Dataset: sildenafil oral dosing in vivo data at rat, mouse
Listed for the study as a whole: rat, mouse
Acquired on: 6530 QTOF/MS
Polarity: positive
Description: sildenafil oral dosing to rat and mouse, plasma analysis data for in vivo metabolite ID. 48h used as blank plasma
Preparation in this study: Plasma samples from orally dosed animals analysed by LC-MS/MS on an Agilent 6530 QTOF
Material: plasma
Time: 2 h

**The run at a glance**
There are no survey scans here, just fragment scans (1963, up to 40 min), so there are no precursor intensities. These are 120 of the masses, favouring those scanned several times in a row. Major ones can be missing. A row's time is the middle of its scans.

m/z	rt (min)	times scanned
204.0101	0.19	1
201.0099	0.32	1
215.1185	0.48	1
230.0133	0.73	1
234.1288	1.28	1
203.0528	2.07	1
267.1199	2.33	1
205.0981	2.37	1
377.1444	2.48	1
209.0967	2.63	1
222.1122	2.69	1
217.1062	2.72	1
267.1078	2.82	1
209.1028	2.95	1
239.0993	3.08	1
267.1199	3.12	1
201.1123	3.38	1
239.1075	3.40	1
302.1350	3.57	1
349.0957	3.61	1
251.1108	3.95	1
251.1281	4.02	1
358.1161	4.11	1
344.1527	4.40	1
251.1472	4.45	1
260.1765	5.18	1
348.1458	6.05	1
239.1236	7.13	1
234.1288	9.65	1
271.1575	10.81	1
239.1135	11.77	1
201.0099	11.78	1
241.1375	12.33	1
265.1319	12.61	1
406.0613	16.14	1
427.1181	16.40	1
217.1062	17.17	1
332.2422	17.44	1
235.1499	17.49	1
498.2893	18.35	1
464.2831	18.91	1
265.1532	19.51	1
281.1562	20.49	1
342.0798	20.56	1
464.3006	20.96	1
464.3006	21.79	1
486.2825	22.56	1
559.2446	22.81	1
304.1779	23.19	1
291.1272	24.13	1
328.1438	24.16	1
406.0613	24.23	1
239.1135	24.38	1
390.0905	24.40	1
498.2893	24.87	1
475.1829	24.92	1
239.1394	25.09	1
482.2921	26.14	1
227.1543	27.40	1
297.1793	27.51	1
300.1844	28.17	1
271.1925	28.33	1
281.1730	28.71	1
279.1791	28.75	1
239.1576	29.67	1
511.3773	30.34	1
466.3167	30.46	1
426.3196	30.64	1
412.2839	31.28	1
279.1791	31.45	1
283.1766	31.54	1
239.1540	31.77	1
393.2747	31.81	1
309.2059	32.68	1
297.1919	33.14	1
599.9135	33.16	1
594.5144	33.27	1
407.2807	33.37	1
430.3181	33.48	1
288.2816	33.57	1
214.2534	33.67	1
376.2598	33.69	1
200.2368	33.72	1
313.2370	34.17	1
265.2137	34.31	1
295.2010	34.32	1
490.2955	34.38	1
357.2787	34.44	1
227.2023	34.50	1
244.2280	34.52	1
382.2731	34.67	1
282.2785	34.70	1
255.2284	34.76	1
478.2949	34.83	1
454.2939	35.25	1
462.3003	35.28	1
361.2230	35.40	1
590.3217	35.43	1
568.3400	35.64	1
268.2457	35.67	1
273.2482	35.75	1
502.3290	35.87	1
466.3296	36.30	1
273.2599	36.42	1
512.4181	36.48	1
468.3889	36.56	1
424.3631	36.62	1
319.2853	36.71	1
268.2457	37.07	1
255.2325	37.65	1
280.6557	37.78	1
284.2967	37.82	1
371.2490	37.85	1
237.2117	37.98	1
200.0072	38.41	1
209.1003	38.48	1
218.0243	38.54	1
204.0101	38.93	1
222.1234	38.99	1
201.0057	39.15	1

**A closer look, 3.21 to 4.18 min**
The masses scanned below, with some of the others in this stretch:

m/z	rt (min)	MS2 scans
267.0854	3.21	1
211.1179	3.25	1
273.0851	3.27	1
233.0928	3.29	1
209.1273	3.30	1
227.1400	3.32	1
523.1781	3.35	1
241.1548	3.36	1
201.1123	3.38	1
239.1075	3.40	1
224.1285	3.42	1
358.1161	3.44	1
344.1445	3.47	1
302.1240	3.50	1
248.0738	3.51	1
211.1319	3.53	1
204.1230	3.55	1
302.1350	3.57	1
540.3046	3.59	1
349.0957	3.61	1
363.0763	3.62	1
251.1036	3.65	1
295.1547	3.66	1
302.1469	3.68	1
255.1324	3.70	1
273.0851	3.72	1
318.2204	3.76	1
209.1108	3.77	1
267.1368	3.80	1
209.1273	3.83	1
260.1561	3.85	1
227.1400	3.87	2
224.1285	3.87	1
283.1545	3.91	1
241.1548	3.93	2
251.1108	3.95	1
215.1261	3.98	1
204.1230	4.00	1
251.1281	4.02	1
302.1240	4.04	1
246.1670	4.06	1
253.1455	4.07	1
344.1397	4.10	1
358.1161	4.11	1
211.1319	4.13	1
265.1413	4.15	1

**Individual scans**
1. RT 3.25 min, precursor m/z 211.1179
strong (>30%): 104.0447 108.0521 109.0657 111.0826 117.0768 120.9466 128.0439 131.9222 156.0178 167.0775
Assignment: Fragments with one fitting formula: 109.0657 C7H9O+.

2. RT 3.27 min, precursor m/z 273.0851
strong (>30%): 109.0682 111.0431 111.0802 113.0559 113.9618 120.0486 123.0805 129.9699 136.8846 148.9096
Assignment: Best ion formula, uncertain: C12H14N2NaO4+. Much of the strong signal is not assigned to this ion.

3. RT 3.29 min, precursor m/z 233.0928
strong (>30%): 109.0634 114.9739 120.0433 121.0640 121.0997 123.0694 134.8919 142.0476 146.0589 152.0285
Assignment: No confident match or formula.

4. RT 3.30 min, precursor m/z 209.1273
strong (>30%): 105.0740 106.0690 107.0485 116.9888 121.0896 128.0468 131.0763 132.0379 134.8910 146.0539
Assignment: No annotation.

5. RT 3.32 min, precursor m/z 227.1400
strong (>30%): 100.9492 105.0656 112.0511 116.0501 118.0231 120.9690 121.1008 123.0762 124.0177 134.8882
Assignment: Fragments with one fitting formula: 121.1008 C9H13+, 105.0656 C3H9N2O2+.

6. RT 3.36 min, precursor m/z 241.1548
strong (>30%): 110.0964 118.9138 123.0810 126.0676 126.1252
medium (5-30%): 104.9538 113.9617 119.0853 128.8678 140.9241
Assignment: Best ion formula, uncertain: C12H21N2O3+.

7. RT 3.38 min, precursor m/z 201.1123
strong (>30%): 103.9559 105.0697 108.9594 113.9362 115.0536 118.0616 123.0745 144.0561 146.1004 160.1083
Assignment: Best ion formula, uncertain: C10H17O4+. This scan alone may not settle the call. Much of the strong signal is not assigned to this ion.

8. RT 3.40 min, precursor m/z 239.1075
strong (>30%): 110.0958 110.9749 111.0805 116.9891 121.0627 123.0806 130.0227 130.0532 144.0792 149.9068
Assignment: No annotation.

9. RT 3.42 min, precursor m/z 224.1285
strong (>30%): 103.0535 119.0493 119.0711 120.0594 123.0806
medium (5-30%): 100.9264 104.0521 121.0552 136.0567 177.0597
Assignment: Best ion formula, uncertain: C12H18NO3+.

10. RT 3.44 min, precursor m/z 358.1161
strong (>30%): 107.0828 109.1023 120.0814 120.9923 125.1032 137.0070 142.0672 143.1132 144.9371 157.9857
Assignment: Fragments with one fitting formula: 120.0814 C8H10N+, 109.1023 C8H13+.

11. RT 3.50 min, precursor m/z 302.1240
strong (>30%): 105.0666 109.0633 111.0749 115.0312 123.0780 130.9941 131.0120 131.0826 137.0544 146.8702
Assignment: Unknown.

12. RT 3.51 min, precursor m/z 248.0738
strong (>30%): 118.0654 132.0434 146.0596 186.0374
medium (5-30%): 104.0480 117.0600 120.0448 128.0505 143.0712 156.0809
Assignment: Tentative formulas, best first: C13H14NO2S+ 0.68. The first would be C13H13NO2S as [M+H]+. If C13H14NO2S+: fragments: 186.0374 C11H8NS+, 156.0809 C11H10N+, 146.0596 C9H8NO+, 132.0434 C8H6NO+, 128.0505 C9H6N+, 120.0448 C7H6NO+, 118.0654 C8H8N+.

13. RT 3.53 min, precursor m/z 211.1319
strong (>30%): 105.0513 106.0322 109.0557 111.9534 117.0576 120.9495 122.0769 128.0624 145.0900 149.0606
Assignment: Not annotated.

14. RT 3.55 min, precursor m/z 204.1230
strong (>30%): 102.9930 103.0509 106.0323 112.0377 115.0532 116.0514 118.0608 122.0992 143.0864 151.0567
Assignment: Unknown.

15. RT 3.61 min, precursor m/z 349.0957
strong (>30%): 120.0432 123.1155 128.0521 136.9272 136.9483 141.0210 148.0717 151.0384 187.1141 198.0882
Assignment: Not annotated.

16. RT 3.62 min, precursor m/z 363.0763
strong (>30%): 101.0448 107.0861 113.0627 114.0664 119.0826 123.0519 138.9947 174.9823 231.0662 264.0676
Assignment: Fragments with one fitting formula: 107.0861 C8H11+.

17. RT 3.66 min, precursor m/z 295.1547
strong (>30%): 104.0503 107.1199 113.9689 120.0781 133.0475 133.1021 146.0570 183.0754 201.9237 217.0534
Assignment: Mass differences fit C6H10O5 to 133.1021. Fragments with one fitting formula: 133.1021 C10H13+, 104.0503 C7H6N+.

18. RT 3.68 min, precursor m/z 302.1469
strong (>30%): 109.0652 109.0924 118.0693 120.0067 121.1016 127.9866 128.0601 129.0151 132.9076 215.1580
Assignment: Fragments with one fitting formula: 121.1016 C9H13+, 109.0652 C7H9O+.

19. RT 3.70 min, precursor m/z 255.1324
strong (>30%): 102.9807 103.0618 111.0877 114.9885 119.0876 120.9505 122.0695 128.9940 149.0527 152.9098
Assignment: Unknown.

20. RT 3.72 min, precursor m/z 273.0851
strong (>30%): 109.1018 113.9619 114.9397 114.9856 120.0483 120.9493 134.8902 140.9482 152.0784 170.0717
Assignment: Fragments with one fitting formula: 109.1018 C8H13+.

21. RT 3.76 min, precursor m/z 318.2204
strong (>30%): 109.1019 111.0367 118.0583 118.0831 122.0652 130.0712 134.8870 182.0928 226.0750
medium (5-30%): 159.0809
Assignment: Fragments with one fitting formula: 109.1019 C8H13+.

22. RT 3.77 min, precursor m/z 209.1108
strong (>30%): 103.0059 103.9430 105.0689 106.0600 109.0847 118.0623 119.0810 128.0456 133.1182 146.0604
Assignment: Fragments with one fitting formula: 119.0810 C4H11N2O2+.

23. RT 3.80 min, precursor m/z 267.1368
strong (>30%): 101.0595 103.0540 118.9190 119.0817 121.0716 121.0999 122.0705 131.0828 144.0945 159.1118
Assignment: Fragments with one fitting formula: 103.0540 C8H7+.

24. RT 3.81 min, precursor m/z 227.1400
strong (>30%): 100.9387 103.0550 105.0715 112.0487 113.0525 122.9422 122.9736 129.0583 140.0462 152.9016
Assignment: Best ion formula, uncertain: C11H19N2O3+. This spectrum alone may not be enough to confirm it. Much of the strong signal is not assigned to this ion.

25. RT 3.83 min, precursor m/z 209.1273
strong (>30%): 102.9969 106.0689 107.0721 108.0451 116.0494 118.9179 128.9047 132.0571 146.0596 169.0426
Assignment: Fragments with one fitting formula: 108.0451 C6H6NO+.

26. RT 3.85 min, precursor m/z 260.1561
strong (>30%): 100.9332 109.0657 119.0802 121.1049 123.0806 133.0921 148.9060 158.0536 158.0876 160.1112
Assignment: Unknown.

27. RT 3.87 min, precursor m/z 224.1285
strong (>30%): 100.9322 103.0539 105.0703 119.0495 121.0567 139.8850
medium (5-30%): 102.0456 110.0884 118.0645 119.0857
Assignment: Composition C12H18NO3+; not identified further.
Annotated peaks: m/z 119.0857 C9H11+ (C3H7NO3 lost); m/z 119.0495 C8H7O+ (C4H11NO2 lost); m/z 118.0645 C8H8N+ (C4H10O3 lost); m/z 105.0703 C8H9+ (C4H9NO3 lost); m/z 103.0539 C8H7+ (C4H11NO3 lost); m/z 102.0456 C8H6+•

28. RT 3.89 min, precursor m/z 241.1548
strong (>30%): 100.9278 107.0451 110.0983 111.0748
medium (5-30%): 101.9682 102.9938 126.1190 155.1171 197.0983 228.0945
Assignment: Best ion formula, uncertain: C12H21N2O3+. Much of the strong signal is not assigned to this ion.

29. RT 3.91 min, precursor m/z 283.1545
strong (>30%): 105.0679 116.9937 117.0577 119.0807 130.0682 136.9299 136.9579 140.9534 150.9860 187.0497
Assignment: Best ion formula, uncertain: C15H23O5+. Much of the strong signal is not assigned to this ion.

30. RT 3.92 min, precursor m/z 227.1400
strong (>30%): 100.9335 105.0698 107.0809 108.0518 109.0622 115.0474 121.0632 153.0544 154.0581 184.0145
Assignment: Fragments with one fitting formula: 107.0809 C3H11N2O2+, 105.0698 C8H9+.

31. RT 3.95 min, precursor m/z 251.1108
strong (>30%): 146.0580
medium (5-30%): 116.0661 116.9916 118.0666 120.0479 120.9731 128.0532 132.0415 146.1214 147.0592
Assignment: Not annotated.

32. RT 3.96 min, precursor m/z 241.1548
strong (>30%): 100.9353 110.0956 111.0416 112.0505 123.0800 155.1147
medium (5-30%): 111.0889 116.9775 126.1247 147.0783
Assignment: Best ion formula, uncertain: C12H21N2O3+. Much of the strong signal is not assigned to this ion.

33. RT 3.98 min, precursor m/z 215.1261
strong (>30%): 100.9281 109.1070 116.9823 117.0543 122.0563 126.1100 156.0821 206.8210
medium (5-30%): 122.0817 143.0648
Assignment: Fragments with one fitting formula: 122.0817 C4H12NO3+, 117.0543 C5H9O3+.

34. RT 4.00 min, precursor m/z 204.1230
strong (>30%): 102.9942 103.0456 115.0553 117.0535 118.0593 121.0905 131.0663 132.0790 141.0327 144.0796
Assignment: No confident match or formula.

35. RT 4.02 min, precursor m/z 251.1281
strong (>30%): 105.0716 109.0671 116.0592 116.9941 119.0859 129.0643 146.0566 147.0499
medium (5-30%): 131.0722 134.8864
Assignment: Best ion formula, uncertain: C14H19O4+. Much of the strong signal is not assigned to this ion.

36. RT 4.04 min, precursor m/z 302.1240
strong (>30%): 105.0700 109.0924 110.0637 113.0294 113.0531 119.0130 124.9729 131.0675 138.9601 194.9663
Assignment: Fragments with one fitting formula: 105.0700 C8H9+.

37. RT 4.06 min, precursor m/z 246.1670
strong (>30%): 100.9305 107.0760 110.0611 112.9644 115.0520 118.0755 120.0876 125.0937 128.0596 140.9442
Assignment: Unknown.

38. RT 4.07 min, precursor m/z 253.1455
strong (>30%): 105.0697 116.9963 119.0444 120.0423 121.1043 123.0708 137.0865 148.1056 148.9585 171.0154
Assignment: Best ion formula, uncertain: C14H21O4+. This spectrum alone may not be enough to confirm it. Much of the strong signal is not assigned to this ion.

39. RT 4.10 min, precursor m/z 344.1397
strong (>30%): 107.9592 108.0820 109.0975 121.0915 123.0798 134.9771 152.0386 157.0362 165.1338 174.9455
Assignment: No annotation.

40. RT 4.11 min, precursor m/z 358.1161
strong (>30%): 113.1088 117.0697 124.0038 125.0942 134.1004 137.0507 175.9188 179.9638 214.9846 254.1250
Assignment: Fragments with one fitting formula: 117.0697 C9H9+.

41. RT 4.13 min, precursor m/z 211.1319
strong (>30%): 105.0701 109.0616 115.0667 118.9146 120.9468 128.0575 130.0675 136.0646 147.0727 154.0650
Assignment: Fragments with one fitting formula: 105.0701 C8H9+.

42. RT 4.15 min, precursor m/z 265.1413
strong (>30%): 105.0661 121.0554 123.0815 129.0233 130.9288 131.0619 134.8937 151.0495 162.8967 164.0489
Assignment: Unknown.

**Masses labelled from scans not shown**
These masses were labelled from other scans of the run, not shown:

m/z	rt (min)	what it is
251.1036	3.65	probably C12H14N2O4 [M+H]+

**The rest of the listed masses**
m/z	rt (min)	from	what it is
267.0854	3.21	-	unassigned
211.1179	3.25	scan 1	unassigned
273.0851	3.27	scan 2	tentatively C12H14N2NaO4+ (the spectrum may be mixed)
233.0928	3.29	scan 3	unassigned
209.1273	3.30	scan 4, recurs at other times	unassigned (perhaps background, or a peak's tail)
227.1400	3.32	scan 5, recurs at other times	unassigned (perhaps background, or a peak's tail)
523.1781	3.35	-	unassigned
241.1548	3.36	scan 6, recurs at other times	tentatively C12H21N2O3+ (perhaps background, or a peak's tail)
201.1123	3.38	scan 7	tentatively C10H17O4+ (the spectrum may be mixed)
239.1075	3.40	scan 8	unassigned
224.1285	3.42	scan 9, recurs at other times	tentatively C12H18NO3+ (perhaps background, or a peak's tail)
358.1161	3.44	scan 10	unassigned
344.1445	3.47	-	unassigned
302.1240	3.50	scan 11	unassigned
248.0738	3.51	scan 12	unassigned
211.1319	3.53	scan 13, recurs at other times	unassigned (perhaps background, or a peak's tail)
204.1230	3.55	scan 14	unassigned
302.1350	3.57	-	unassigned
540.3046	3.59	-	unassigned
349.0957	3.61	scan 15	unassigned
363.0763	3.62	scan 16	unassigned
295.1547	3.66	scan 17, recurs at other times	unassigned (perhaps background, or a peak's tail)
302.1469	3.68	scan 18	unassigned
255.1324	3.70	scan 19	unassigned
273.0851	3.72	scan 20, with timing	probably [M+Na]+ of the molecule that gives 251.1036 (C12H14N2O4)
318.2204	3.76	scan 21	unassigned
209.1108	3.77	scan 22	unassigned
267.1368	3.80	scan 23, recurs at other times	unassigned (perhaps background, or a peak's tail)
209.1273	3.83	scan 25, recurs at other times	unassigned (perhaps background, or a peak's tail)
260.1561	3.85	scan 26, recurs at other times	unassigned (perhaps background, or a peak's tail)
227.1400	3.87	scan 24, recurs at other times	tentatively C11H19N2O3+ (the spectrum may be mixed) (perhaps background, or a peak's tail)
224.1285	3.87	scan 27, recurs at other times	C12H18NO3+ (perhaps background, or a peak's tail)
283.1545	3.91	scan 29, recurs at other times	tentatively C15H23O5+ (the spectrum may be mixed) (perhaps background, or a peak's tail)
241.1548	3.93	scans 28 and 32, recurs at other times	tentatively C12H21N2O3+ (the spectrum may be mixed) (perhaps background, or a peak's tail)
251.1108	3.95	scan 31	unassigned
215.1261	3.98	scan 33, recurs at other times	unassigned (perhaps background, or a peak's tail)
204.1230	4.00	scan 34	unassigned
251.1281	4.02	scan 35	tentatively C14H19O4+ (the spectrum may be mixed)
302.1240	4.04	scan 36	unassigned
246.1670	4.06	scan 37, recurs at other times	unassigned (perhaps background, or a peak's tail)
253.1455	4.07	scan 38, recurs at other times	tentatively C14H21O4+ (the spectrum may be mixed) (perhaps background, or a peak's tail)
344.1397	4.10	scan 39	unassigned
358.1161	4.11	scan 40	unassigned
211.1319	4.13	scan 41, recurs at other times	unassigned (perhaps background, or a peak's tail)
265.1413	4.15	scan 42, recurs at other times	unassigned (perhaps background, or a peak's tail)

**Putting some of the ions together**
- At 3.65 min, 2 masses probably come from one molecule, C12H14N2O4: 251.1036 [M+H]+ and 273.0851 [M+Na]+.